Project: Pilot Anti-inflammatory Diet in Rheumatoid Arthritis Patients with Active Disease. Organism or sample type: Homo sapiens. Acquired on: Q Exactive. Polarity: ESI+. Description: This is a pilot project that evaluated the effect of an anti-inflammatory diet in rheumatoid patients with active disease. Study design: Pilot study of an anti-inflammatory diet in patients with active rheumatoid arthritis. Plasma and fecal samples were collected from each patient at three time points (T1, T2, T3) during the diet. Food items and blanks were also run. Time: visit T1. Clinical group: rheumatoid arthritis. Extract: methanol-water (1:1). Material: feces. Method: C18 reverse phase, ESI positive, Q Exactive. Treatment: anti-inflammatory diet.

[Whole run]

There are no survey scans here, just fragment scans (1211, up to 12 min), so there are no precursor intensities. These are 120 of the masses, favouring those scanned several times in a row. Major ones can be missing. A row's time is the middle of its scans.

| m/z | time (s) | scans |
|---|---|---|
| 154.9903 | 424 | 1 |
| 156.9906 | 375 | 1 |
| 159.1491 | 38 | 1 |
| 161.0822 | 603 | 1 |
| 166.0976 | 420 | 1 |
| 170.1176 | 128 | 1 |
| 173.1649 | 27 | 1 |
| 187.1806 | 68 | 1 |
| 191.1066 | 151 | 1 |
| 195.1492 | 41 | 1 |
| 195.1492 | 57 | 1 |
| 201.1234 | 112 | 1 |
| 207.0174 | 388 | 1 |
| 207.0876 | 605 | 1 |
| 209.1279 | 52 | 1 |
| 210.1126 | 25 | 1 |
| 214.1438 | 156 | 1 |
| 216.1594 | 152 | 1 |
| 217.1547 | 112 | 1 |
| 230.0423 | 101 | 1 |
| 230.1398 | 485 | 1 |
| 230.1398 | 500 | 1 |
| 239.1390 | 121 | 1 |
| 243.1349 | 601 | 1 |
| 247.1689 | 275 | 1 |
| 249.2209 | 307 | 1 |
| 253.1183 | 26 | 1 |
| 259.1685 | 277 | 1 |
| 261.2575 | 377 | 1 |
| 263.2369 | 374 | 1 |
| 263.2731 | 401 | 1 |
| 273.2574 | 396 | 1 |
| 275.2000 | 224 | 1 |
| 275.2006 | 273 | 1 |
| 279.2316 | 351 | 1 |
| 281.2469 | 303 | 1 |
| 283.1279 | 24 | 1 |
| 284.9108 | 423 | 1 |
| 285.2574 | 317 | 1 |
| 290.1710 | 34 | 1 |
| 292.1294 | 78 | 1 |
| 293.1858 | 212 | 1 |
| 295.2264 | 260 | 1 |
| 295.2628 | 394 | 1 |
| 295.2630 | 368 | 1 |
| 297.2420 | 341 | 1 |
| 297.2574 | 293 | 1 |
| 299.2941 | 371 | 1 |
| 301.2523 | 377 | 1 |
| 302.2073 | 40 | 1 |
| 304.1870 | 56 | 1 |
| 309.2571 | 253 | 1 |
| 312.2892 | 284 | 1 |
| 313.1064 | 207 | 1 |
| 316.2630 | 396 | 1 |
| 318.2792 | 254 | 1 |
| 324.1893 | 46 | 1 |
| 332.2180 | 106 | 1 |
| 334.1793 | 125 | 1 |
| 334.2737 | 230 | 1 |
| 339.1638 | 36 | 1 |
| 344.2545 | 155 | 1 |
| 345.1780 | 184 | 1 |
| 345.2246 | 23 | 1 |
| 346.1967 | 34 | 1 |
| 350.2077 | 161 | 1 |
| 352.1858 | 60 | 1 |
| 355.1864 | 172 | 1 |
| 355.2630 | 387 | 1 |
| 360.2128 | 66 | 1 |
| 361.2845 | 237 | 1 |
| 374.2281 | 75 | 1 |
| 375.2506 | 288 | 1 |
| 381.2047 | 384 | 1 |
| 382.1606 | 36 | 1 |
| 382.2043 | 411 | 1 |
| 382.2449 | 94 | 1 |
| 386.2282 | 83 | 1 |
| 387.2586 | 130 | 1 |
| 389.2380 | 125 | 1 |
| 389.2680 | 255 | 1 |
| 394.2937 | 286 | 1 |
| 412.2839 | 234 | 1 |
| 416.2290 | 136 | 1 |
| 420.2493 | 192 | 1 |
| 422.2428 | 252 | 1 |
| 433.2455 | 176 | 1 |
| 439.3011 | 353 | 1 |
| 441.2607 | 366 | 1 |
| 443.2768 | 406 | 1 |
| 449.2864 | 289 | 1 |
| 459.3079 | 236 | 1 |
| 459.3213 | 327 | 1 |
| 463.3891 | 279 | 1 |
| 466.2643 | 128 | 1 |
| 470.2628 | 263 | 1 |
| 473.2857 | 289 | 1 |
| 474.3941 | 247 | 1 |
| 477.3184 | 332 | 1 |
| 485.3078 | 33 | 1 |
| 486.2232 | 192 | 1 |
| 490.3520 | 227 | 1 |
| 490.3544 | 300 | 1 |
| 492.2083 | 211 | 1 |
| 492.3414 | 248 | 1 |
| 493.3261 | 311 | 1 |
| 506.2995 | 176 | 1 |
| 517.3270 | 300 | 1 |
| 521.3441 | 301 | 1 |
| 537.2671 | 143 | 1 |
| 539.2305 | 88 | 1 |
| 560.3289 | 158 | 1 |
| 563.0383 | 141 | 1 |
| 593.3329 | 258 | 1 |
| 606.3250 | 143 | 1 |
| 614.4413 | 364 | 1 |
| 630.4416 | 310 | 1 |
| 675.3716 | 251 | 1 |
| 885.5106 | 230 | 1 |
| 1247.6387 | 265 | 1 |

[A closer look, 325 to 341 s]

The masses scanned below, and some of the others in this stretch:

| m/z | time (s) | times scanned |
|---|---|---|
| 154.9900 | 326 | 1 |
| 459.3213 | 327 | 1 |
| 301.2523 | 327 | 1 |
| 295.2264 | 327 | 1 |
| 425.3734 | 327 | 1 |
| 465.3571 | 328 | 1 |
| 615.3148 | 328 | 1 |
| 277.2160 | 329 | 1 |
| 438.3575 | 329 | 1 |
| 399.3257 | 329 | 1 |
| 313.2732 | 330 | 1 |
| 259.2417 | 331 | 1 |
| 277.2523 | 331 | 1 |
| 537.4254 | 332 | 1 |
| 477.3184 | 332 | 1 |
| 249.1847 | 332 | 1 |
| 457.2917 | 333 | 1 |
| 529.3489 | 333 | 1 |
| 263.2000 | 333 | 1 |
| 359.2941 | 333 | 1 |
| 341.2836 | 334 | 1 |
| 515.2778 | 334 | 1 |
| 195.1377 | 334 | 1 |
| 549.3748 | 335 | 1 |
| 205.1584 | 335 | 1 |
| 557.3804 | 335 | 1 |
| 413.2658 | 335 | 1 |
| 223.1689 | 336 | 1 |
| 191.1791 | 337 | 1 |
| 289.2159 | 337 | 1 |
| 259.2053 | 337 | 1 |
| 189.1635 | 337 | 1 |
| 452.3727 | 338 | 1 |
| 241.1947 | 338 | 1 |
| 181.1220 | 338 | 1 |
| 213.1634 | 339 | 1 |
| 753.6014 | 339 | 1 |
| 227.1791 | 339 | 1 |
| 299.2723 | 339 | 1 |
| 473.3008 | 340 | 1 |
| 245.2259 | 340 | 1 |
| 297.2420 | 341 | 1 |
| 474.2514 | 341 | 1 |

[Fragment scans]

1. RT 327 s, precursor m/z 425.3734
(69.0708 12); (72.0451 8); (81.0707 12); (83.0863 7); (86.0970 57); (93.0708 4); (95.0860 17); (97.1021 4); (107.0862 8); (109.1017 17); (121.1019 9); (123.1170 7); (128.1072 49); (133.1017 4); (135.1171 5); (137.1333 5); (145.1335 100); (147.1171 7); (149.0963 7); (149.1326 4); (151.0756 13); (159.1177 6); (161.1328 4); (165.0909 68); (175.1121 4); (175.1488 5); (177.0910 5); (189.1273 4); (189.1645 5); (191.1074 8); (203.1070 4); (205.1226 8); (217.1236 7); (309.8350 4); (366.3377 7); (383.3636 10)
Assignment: C25H49N2O3+; most likely C25H48N2O3 as [M+H]+. No structure assigned. Estimated probability 0.94.
Annotated peaks:
69.0708 C5H9+
72.0451 C3H6NO+
81.0707 C6H9+
83.0863 C6H11+
86.0970 C5H12N+
95.0860 C7H11+
107.0862 C8H11+
109.1017 C8H13+
121.1019 C9H13+
123.1170 C9H15+
128.1072 C7H14NO+
135.1171 C10H15+
137.1333 C10H17+
145.1335 C7H17N2O+
147.1171 C11H15+
149.0963 C10H13O+
149.1326 C11H17+
151.0756 C9H11O2+
159.1177 C12H15+
161.1328 C12H17+
165.0909 C10H13O2+
175.1488 C13H19+
177.0910 C11H13O2+
189.1645 C14H21+
191.1074 C12H15O2+
205.1226 C13H17O2+
217.1236 C14H17O2+
366.3377 C23H44NO2+ loss of C2H5NO
383.3636 C23H47N2O2+ loss of C2H2O

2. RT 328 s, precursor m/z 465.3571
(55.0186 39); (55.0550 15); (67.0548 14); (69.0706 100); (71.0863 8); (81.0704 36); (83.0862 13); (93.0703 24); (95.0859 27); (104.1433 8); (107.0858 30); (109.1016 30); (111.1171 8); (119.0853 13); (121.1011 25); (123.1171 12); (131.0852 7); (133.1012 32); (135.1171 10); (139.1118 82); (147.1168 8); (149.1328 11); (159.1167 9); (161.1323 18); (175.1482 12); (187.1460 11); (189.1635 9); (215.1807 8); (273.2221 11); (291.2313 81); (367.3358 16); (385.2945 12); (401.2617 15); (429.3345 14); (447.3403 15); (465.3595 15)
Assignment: Ion formula probably C28H49O5+. Estimated probability 0.68.
Annotated peaks:
55.0186 C3H3O+
55.0550 C4H7+
67.0548 C5H7+
69.0706 C5H9+
71.0863 C5H11+
81.0704 C6H9+
83.0862 C6H11+
93.0703 C7H9+
95.0859 C7H11+
107.0858 C8H11+
109.1016 C8H13+
111.1171 C8H15+
119.0853 C9H11+
121.1011 C9H13+
123.1171 C9H15+
131.0852 C10H11+
133.1012 C10H13+
135.1171 C10H15+
139.1118 C9H15O+
147.1168 C11H15+
149.1328 C11H17+
159.1167 C12H15+
161.1323 C12H17+
175.1482 C13H19+
189.1635 C14H21+
273.2221 C19H29O+ loss of C9H20O4
291.2313 C19H31O2+ loss of C9H18O3
367.3358 C27H43+
385.2945 C22H41O5+ loss of C6H8
465.3595 C28H49O5+ precursor

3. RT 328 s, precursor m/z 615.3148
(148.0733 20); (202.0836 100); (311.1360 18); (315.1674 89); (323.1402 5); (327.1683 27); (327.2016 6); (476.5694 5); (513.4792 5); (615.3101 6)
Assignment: C33H44N4NaO6+; most likely C33H44N4O6 as [M+Na]+. No structure assigned. Estimated probability 0.96. Class: Tetrapyrroles and derivatives.
Annotated peaks:
148.0733 C7H11NNaO+
202.0836 C10H13NNaO2+
327.1683 C17H24N2NaO3+
615.3101 C33H44N4NaO6+ precursor
Candidates for C33H44N4O6 [M+Na]+, with the chance of each:
14% C=CC1=C(C)C(Cc2[nH]c(CC3=C(CCC(=O)O)C(C)C(=CC4NC(=O)C(C)C4CC)N3)c(CCC(=O)O)c2C)NC1=O
86% none of these

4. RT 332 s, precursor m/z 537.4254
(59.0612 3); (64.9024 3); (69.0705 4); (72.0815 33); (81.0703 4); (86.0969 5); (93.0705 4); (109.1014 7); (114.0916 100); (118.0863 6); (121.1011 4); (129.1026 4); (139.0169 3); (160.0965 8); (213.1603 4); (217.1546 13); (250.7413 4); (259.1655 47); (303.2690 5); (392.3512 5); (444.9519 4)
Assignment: Candidate ion formulas, none certain: C31H57N2O5+ 0.73. Under C31H57N2O5+: peaks explained: 392.3512 C25H46NO2+, 303.2690 C21H35O+, 259.1655 C12H23N2O4+, 217.1546 C10H21N2O3+, 213.1603 C11H21N2O2+, 160.0965 C7H14NO3+, 129.1026 C6H13N2O+, 121.1011 C9H13+, 118.0863 C5H12NO2+, 114.0916 C6H12NO+, 109.1014 C8H13+, 86.0969 C5H12N+, 81.0703 C6H9+, 72.0815 C4H10N+, 69.0705 C5H9+.

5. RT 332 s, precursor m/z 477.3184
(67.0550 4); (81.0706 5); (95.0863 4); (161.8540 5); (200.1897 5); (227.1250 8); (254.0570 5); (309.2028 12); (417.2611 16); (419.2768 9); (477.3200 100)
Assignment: Ion formula probably C26H46NaO6+. Estimated probability 0.71.
Annotated peaks:
67.0550 C5H7+
81.0706 C6H9+
95.0863 C7H11+
227.1250 C10H20NaO4+
309.2028 C16H30NaO4+ loss of C10H16O2
417.2611 C23H38NaO5+ loss of C3H8O
419.2768 C23H40NaO5+ loss of C3H6O
477.3200 C26H46NaO6+ precursor

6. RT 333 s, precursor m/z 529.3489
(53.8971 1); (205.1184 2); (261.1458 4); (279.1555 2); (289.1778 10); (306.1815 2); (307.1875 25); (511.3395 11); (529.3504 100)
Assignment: Ion formula probably C30H50NaO6+. Estimated probability 0.82.
Annotated peaks:
261.1458 C14H22NaO3+
289.1778 C16H26NaO3+
307.1875 C16H28NaO4+
511.3395 C30H48NaO5+ loss of H2O
529.3504 C30H50NaO6+ precursor

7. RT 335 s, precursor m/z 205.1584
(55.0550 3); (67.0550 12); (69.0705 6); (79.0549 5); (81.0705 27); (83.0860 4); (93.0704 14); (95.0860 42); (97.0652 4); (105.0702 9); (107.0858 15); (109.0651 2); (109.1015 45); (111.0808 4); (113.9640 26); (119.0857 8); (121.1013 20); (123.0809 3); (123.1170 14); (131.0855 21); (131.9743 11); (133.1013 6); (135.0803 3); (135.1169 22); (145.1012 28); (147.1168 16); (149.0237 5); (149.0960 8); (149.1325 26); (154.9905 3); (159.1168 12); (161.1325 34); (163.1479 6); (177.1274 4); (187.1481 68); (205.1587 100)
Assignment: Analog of b-Caryophyllene oxide (C=C1CCC2OC2(C)CCC2C1CC2(C)C); mass difference -16.0313, -CH4. 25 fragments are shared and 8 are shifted. Likely C14H20O, observed as [M+H]+. The scaffold is a hypothesis.
Annotated peaks:
67.0550 C5H7+ loss of C9H14O
69.0705 C5H9+ loss of C9H12O
79.0549 C6H7+ loss of C8H14O
81.0705 C6H9+ loss of C8H12O
83.0860 C6H11+ loss of C8H10O
93.0704 C7H9+ loss of C7H12O
95.0860 C7H11+ loss of C7H10O
97.0652 C6H9O+ loss of C8H12
105.0702 C8H9+ loss of C6H12O
107.0858 C8H11+ loss of C6H10O
109.0651 C7H9O+ loss of C7H12
109.1015 C8H13+ loss of C6H8O
111.0808 C7H11O+ loss of C7H10
119.0857 C9H11+ loss of C5H10O
121.1013 C9H13+ loss of C5H8O
123.0809 C8H11O+ loss of C6H10
123.1170 C9H15+ loss of C5H6O
131.0855 C10H11+ loss of C4H10O
133.1013 C10H13+ loss of C4H8O
135.0803 C9H11O+ loss of C5H10
135.1169 C10H15+ loss of C4H6O
145.1012 C11H13+ loss of C3H8O
147.1168 C11H15+ loss of C3H6O
149.0960 C10H13O+ loss of C4H8
149.1325 C11H17+ loss of C3H4O
159.1168 C12H15+ loss of C2H6O
161.1325 C12H17+ loss of C2H4O
163.1479 C12H19+ loss of C2H2O
187.1481 C14H19+ loss of H2O
205.1587 C14H21O+ precursor

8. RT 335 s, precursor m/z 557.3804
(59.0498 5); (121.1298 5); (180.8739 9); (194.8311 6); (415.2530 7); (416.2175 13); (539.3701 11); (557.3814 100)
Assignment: Ion formula probably C32H54NaO6+. This ion alone may not settle the call. Estimated probability 0.63.
Annotated peaks:
59.0498 C3H7O+
416.2175 C22H33NaO6+•
539.3701 C32H52NaO5+ loss of H2O
557.3814 C32H54NaO6+ precursor

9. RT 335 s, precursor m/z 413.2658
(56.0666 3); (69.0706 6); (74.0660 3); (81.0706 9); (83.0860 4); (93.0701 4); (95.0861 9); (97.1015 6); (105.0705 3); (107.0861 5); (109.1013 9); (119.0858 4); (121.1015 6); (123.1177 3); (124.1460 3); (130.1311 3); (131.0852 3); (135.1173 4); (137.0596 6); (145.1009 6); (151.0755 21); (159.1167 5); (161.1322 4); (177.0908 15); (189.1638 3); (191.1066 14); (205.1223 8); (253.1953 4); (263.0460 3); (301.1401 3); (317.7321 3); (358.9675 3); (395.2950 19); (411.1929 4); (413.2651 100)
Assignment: Ion formula probably C24H38NaO4+. Estimated probability 0.84.
Annotated peaks:
69.0706 C5H9+
81.0706 C6H9+
83.0860 C6H11+
93.0701 C7H9+
95.0861 C7H11+
97.1015 C7H13+
105.0705 C8H9+
107.0861 C8H11+
109.1013 C8H13+
119.0858 C9H11+
121.1015 C9H13+
123.1177 C9H15+
131.0852 C10H11+
135.1173 C10H15+
137.0596 C8H9O2+
145.1009 C11H13+
151.0755 C9H11O2+
159.1167 C12H15+
161.1322 C12H17+
177.0908 C11H13O2+
189.1638 C14H21+
191.1066 C12H15O2+
205.1223 C13H17O2+
253.1953 C19H25+
301.1401 C16H22NaO4+ loss of C8H16
413.2651 C24H38NaO4+ precursor
Candidates for C24H38O4 [M+Na]+, with the chance of each:
26% 3a,7k-chenodeoxy-cholic-acid, CC(CCC(=O)O)C1CCC2C3C(=O)CC4CC(O)CCC4(C)C3CCC12C
74% none of these

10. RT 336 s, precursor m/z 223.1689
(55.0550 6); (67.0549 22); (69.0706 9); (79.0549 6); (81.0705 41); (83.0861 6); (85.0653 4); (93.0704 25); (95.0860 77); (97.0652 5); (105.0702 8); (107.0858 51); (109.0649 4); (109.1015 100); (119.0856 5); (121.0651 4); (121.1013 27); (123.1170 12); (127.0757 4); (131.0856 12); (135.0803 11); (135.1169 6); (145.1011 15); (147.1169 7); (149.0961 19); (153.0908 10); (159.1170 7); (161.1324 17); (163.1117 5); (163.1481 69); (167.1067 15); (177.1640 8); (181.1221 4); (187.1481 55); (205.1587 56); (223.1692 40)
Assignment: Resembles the [M+H-H2O]+ spectrum of 5-hydroxyculmorin (CC1(C)C(O)CCC2(C)C3C(O)CC2(C)C(O)C31, m/z 237.1849); the precursor differs by -CH2. (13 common, 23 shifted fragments) Ion formula C14H23O2+. The formula is firmer than the structure.
Annotated peaks:
55.0550 C4H7+ loss of C10H16O2
67.0549 C5H7+ loss of C9H16O2
69.0706 C5H9+ loss of C9H14O2
79.0549 C6H7+ loss of C8H16O2
81.0705 C6H9+ loss of C8H14O2
83.0861 C6H11+ loss of C8H12O2
85.0653 C5H9O+ loss of C9H14O
93.0704 C7H9+ loss of C7H14O2
95.0860 C7H11+ loss of C7H12O2
97.0652 C6H9O+ loss of C8H14O
105.0702 C8H9+ loss of C6H14O2
107.0858 C8H11+ loss of C6H12O2
109.0649 C7H9O+ loss of C7H14O
109.1015 C8H13+ loss of C6H10O2
119.0856 C9H11+ loss of C5H12O2
121.0651 C8H9O+ loss of C6H14O
121.1013 C9H13+ loss of C5H10O2
123.1170 C9H15+ loss of C5H8O2
135.0803 C9H11O+ loss of C5H12O
135.1169 C10H15+ loss of C4H8O2
145.1011 C11H13+
147.1169 C11H15+ loss of C3H8O2
149.0961 C10H13O+ loss of C4H10O
159.1170 C12H15+
161.1324 C12H17+ loss of C2H6O2
163.1117 C11H15O+ loss of C3H8O
163.1481 C12H19+ loss of C2H4O2
177.1640 C13H21+ loss of CH2O2
187.1481 C14H19+ loss of 2 H2O
205.1587 C14H21O+ loss of H2O
223.1692 C14H23O2+ precursor

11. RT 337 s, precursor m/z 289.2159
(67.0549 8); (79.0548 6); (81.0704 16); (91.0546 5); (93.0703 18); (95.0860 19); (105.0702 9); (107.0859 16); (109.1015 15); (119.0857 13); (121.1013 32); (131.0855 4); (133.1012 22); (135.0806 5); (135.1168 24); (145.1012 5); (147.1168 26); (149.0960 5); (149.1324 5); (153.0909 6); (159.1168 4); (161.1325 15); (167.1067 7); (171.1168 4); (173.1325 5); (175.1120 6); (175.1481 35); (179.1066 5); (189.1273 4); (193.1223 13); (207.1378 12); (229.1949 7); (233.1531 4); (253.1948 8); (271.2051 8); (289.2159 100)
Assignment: Ion formula C19H29O2+; adduct and structure open. Estimated probability 1.00.
Annotated peaks:
67.0549 C5H7+
79.0548 C6H7+
81.0704 C6H9+
91.0546 C7H7+ loss of C12H22O2
93.0703 C7H9+ loss of C12H20O2
95.0860 C7H11+ loss of C12H18O2
105.0702 C8H9+ loss of C11H20O2
107.0859 C8H11+ loss of C11H18O2
109.1015 C8H13+ loss of C11H16O2
119.0857 C9H11+ loss of C10H18O2
121.1013 C9H13+ loss of C10H16O2
131.0855 C10H11+ loss of C9H18O2
133.1012 C10H13+ loss of C9H16O2
135.0806 C9H11O+ loss of C10H18O
135.1168 C10H15+ loss of C9H14O2
145.1012 C11H13+ loss of C8H16O2
147.1168 C11H15+ loss of C8H14O2
149.0960 C10H13O+ loss of C9H16O
149.1324 C11H17+ loss of C8H12O2
153.0909 C9H13O2+ loss of C10H16
159.1168 C12H15+ loss of C7H14O2
161.1325 C12H17+ loss of C7H12O2
167.1067 C10H15O2+ loss of C9H14
171.1168 C13H15+ loss of C6H14O2
173.1325 C13H17+ loss of C6H12O2
175.1120 C12H15O+ loss of C7H14O
175.1481 C13H19+ loss of C6H10O2
179.1066 C11H15O2+ loss of C8H14
189.1273 C13H17O+ loss of C6H12O
193.1223 C12H17O2+ loss of C7H12
207.1378 C13H19O2+ loss of C6H10
229.1949 C17H25+ loss of C2H4O2
233.1531 C15H21O2+ loss of C4H8
253.1948 C19H25+ loss of 2 H2O
271.2051 C19H27O+ loss of H2O
289.2159 C19H29O2+ precursor

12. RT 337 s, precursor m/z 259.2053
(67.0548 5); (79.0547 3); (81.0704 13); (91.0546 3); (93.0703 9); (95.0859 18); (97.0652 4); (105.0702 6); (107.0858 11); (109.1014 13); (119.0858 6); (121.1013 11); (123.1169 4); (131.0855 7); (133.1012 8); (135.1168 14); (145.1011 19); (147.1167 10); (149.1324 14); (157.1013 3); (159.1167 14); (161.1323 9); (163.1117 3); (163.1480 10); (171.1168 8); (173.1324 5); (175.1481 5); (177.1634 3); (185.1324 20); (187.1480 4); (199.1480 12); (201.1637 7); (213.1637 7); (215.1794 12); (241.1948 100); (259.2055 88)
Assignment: Ion formula C18H27O+; adduct and structure open. Estimated probability 1.00.
Annotated peaks:
67.0548 C5H7+ loss of C13H20O
81.0704 C6H9+ loss of C12H18O
93.0703 C7H9+ loss of C11H18O
95.0859 C7H11+ loss of C11H16O
97.0652 C6H9O+ loss of C12H18
105.0702 C8H9+ loss of C10H18O
107.0858 C8H11+ loss of C10H16O
109.1014 C8H13+ loss of C10H14O
119.0858 C9H11+ loss of C9H16O
121.1013 C9H13+ loss of C9H14O
123.1169 C9H15+ loss of C9H12O
131.0855 C10H11+ loss of C8H16O
133.1012 C10H13+ loss of C8H14O
135.1168 C10H15+ loss of C8H12O
145.1011 C11H13+ loss of C7H14O
147.1167 C11H15+ loss of C7H12O
149.1324 C11H17+ loss of C7H10O
159.1167 C12H15+ loss of C6H12O
161.1323 C12H17+ loss of C6H10O
163.1480 C12H19+ loss of C6H8O
171.1168 C13H15+ loss of C5H12O
173.1324 C13H17+ loss of C5H10O
175.1481 C13H19+ loss of C5H8O
185.1324 C14H17+ loss of C4H10O
199.1480 C15H19+ loss of C3H8O
201.1637 C15H21+ loss of C3H6O
213.1637 C16H21+ loss of C2H6O
215.1794 C16H23+ loss of C2H4O
241.1948 C18H25+ loss of H2O
259.2055 C18H27O+ precursor

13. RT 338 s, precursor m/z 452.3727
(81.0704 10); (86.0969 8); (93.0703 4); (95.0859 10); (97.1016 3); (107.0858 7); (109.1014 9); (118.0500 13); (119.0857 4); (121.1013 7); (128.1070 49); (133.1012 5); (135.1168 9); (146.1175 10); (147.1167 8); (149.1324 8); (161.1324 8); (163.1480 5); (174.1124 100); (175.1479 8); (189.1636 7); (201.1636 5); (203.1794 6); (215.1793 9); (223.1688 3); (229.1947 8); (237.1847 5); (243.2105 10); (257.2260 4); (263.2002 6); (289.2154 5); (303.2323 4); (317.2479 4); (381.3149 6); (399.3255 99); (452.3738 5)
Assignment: Ion formula C27H50NO4+; adduct and structure open. Estimated probability 0.96. Class: Steroids and steroid derivatives.
Annotated peaks:
81.0704 C6H9+
95.0859 C7H11+
107.0858 C8H11+
109.1014 C8H13+
119.0857 C9H11+
121.1013 C9H13+
133.1012 C10H13+
135.1168 C10H15+
147.1167 C11H15+
149.1324 C11H17+
161.1324 C12H17+
163.1480 C12H19+
174.1124 C8H16NO3+
175.1479 C13H19+
189.1636 C14H21+
201.1636 C15H21+
203.1794 C15H23+
215.1793 C16H23+
229.1947 C17H25+
237.1847 C15H25O2+
243.2105 C18H27+
263.2002 C17H27O2+ loss of C10H23NO2
381.3149 C27H41O+
399.3255 C27H43O2+ loss of 2 H2O + NH3
452.3738 C27H50NO4+ precursor

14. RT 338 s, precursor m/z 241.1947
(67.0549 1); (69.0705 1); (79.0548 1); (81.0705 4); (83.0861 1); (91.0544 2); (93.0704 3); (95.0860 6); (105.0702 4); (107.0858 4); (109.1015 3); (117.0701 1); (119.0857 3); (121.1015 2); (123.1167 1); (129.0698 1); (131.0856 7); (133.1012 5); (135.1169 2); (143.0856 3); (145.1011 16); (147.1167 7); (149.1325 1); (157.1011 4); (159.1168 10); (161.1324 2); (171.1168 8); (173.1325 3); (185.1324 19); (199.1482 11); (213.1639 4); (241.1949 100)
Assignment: Ion formula C18H25+; adduct and structure open. Estimated probability 1.00.
Annotated peaks:
67.0549 C5H7+ loss of C13H18
69.0705 C5H9+ loss of C13H16
79.0548 C6H7+ loss of C12H18
81.0705 C6H9+ loss of C12H16
83.0861 C6H11+ loss of C12H14
91.0544 C7H7+ loss of C11H18
93.0704 C7H9+ loss of C11H16
95.0860 C7H11+ loss of C11H14
105.0702 C8H9+ loss of C10H16
107.0858 C8H11+ loss of C10H14
109.1015 C8H13+ loss of C10H12
117.0701 C9H9+ loss of C9H16
119.0857 C9H11+ loss of C9H14
121.1015 C9H13+ loss of C9H12
129.0698 C10H9+ loss of C8H16
131.0856 C10H11+ loss of C8H14
133.1012 C10H13+ loss of C8H12
135.1169 C10H15+ loss of C8H10
143.0856 C11H11+ loss of C7H14
145.1011 C11H13+ loss of C7H12
147.1167 C11H15+ loss of C7H10
149.1325 C11H17+ loss of C7H8
157.1011 C12H13+ loss of C6H12
159.1168 C12H15+ loss of C6H10
161.1324 C12H17+ loss of C6H8
171.1168 C13H15+ loss of C5H10
173.1325 C13H17+ loss of C5H8
185.1324 C14H17+ loss of C4H8
199.1482 C15H19+ loss of C3H6
213.1639 C16H21+ loss of C2H4
241.1949 C18H25+ precursor

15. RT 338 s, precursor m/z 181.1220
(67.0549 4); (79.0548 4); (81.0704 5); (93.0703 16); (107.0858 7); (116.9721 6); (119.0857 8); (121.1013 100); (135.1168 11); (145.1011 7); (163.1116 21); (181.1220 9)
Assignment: C11H17O2+; most likely C11H16O2 as [M+H]+. No structure assigned. Estimated probability 0.90.
Annotated peaks:
67.0549 C5H7+ loss of C6H10O2
79.0548 C6H7+ loss of C5H10O2
81.0704 C6H9+ loss of C5H8O2
93.0703 C7H9+ loss of C4H8O2
107.0858 C8H11+ loss of C3H6O2
119.0857 C9H11+ loss of C2H6O2
121.1013 C9H13+ loss of C2H4O2
135.1168 C10H15+ loss of CH2O2
145.1011 C11H13+ loss of 2 H2O
163.1116 C11H15O+ loss of H2O
181.1220 C11H17O2+ precursor

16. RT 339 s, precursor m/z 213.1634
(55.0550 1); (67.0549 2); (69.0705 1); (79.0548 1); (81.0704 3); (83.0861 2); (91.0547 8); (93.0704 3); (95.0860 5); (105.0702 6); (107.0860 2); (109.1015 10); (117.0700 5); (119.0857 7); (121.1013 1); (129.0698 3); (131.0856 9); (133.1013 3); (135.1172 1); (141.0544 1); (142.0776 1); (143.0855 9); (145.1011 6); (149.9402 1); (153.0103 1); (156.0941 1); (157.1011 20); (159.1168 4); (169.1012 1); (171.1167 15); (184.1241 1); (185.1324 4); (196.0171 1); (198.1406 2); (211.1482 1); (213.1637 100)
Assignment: Ion formula C16H21+; adduct and structure open. Estimated probability 1.00.
Annotated peaks:
55.0550 C4H7+ loss of C12H14
67.0549 C5H7+ loss of C11H14
69.0705 C5H9+ loss of C11H12
79.0548 C6H7+ loss of C10H14
81.0704 C6H9+ loss of C10H12
83.0861 C6H11+ loss of C10H10
91.0547 C7H7+ loss of C9H14
93.0704 C7H9+ loss of C9H12
95.0860 C7H11+ loss of C9H10
105.0702 C8H9+ loss of C8H12
107.0860 C8H11+ loss of C8H10
109.1015 C8H13+ loss of C8H8
117.0700 C9H9+ loss of C7H12
119.0857 C9H11+ loss of C7H10
121.1013 C9H13+ loss of C7H8
129.0698 C10H9+ loss of C6H12
131.0856 C10H11+ loss of C6H10
133.1013 C10H13+ loss of C6H8
143.0855 C11H11+ loss of C5H10
145.1011 C11H13+ loss of C5H8
157.1011 C12H13+ loss of C4H8
159.1168 C12H15+ loss of C4H6
171.1167 C13H15+ loss of C3H6
185.1324 C14H17+ loss of C2H4
213.1637 C16H21+ precursor

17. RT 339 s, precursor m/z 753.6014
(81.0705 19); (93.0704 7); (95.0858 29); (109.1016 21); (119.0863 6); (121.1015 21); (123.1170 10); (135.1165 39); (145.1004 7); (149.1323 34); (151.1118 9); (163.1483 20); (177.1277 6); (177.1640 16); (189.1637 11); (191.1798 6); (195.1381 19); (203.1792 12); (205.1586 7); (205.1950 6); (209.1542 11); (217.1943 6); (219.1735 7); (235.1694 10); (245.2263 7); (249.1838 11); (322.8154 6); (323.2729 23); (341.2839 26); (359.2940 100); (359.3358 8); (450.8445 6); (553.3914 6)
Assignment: Ion formula C48H81O6+; adduct and structure open. Estimated probability 1.00. Class: Steroids and steroid derivatives.
Annotated peaks:
81.0705 C6H9+
93.0704 C7H9+
95.0858 C7H11+
109.1016 C8H13+
119.0863 C9H11+
121.1015 C9H13+
123.1170 C9H15+
135.1165 C10H15+
145.1004 C11H13+
149.1323 C11H17+
151.1118 C10H15O+
163.1483 C12H19+
177.1277 C12H17O+
177.1640 C13H21+
189.1637 C14H21+
191.1798 C14H23+
195.1381 C12H19O2+
203.1792 C15H23+
205.1586 C14H21O+
205.1950 C15H25+
209.1542 C13H21O2+
235.1694 C15H23O2+
245.2263 C18H29+
323.2729 C24H35+
341.2839 C24H37O+
359.2940 C24H39O2+
553.3914 C35H53O5+

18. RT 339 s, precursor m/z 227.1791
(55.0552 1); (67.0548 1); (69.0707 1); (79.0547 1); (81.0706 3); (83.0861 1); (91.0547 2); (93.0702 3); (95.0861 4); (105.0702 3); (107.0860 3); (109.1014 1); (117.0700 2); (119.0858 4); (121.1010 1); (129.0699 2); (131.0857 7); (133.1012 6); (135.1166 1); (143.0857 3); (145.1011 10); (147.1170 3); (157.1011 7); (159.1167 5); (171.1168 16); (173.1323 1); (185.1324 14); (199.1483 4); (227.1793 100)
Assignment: Ion formula C17H23+; adduct and structure open. Estimated probability 1.00.
Annotated peaks:
67.0548 C5H7+ loss of C12H16
79.0547 C6H7+ loss of C11H16
81.0706 C6H9+ loss of C11H14
83.0861 C6H11+ loss of C11H12
91.0547 C7H7+ loss of C10H16
93.0702 C7H9+ loss of C10H14
95.0861 C7H11+ loss of C10H12
105.0702 C8H9+ loss of C9H14
107.0860 C8H11+ loss of C9H12
109.1014 C8H13+ loss of C9H10
117.0700 C9H9+ loss of C8H14
119.0858 C9H11+ loss of C8H12
121.1010 C9H13+ loss of C8H10
129.0699 C10H9+ loss of C7H14
131.0857 C10H11+ loss of C7H12
133.1012 C10H13+ loss of C7H10
135.1166 C10H15+ loss of C7H8
143.0857 C11H11+ loss of C6H12
145.1011 C11H13+ loss of C6H10
147.1170 C11H15+ loss of C6H8
157.1011 C12H13+ loss of C5H10
159.1167 C12H15+ loss of C5H8
171.1168 C13H15+ loss of C4H8
173.1323 C13H17+ loss of C4H6
185.1324 C14H17+ loss of C3H6
199.1483 C15H19+ loss of C2H4
227.1793 C17H23+ precursor

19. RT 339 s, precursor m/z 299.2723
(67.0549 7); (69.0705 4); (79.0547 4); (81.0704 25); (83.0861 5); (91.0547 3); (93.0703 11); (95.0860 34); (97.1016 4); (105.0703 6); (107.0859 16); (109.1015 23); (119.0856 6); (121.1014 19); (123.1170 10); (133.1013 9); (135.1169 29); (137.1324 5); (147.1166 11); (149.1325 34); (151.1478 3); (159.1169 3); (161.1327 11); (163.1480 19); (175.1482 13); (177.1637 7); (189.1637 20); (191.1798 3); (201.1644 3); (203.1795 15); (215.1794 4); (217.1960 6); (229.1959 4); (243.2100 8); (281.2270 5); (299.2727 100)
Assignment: Ion formula C22H35+; adduct and structure open. Estimated probability 0.98.
Annotated peaks:
67.0549 C5H7+
69.0705 C5H9+
79.0547 C6H7+
81.0704 C6H9+
83.0861 C6H11+
91.0547 C7H7+
93.0703 C7H9+
95.0860 C7H11+
97.1016 C7H13+
105.0703 C8H9+ loss of C14H26
107.0859 C8H11+ loss of C14H24
109.1015 C8H13+ loss of C14H22
119.0856 C9H11+ loss of C13H24
121.1014 C9H13+ loss of C13H22
123.1170 C9H15+ loss of C13H20
133.1013 C10H13+ loss of C12H22
135.1169 C10H15+ loss of C12H20
137.1324 C10H17+ loss of C12H18
147.1166 C11H15+ loss of C11H20
149.1325 C11H17+ loss of C11H18
151.1478 C11H19+ loss of C11H16
159.1169 C12H15+ loss of C10H20
161.1327 C12H17+ loss of C10H18
163.1480 C12H19+ loss of C10H16
175.1482 C13H19+ loss of C9H16
177.1637 C13H21+ loss of C9H14
189.1637 C14H21+ loss of C8H14
191.1798 C14H23+ loss of C8H12
201.1644 C15H21+ loss of C7H14
203.1795 C15H23+ loss of C7H12
215.1794 C16H23+ loss of C6H12
217.1960 C16H25+ loss of C6H10
229.1959 C17H25+ loss of C5H10
243.2100 C18H27+ loss of C4H8
299.2727 C22H35+ precursor

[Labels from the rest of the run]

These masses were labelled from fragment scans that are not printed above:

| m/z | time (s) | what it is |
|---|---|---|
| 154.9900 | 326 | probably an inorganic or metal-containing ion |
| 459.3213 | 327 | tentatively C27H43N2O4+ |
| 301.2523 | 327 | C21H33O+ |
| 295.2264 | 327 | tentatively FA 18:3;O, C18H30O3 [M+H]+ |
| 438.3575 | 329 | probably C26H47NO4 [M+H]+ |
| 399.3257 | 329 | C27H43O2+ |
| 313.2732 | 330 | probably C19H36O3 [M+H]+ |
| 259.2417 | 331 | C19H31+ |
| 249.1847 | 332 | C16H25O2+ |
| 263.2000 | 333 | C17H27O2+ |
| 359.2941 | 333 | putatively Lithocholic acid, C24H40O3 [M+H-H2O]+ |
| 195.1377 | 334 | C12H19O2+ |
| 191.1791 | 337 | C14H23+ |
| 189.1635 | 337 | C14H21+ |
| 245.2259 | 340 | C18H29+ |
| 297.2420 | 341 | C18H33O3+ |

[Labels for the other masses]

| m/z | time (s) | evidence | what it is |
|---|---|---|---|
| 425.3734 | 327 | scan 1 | probably C25H48N2O3 [M+H]+ |
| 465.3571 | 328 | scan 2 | tentatively C28H49O5+ |
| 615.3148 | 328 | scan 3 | probably C33H44N4O6 [M+Na]+ |
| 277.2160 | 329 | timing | probably [M+H-H2O]+ of the molecule that gives 295.2264 (tentatively FA 18:3;O) |
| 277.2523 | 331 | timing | probably [M+H-2H2O]+ of the molecule that gives 313.2732 (C19H36O3) |
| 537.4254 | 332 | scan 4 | not assigned |
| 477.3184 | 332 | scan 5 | tentatively C26H46NaO6+ |
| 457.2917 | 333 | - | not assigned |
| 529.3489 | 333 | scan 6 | tentatively C30H50NaO6+ |
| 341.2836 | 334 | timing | probably [M+H-2H2O]+ of the molecule that gives 359.2941 (putatively Lithocholic acid) |
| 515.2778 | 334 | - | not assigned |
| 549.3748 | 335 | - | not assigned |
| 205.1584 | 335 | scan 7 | probably C14H20O [M+H]+ |
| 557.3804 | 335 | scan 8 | tentatively C32H54NaO6+ |
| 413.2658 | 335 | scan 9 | tentatively C24H38NaO4+ |
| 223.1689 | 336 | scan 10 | C14H23O2+ |
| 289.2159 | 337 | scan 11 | C19H29O2+ |
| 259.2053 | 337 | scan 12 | C18H27O+ |
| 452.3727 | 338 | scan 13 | C27H50NO4+ |
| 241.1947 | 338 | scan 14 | C18H25+ |
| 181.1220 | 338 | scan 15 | probably C11H16O2 [M+H]+ |
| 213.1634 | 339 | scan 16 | C16H21+ |
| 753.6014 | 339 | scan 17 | C48H81O6+ |
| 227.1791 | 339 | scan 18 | C17H23+ |
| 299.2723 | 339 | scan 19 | C22H35+ |
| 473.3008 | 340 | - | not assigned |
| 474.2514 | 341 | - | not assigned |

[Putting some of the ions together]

- At 327 s, 2 masses probably come from one molecule, tentatively FA 18:3;O (C18H30O3): 295.2264 [M+H]+ and 277.2160 [M+H-H2O]+.
- At 330 s, 2 masses probably come from one molecule, C19H36O3: 313.2732 [M+H]+ and 277.2523 [M+H-2H2O]+.
- At 333 s, 2 masses probably come from one molecule, putatively Lithocholic acid (C24H40O3): 359.2941 [M+H-H2O]+ and 341.2836 [M+H-2H2O]+.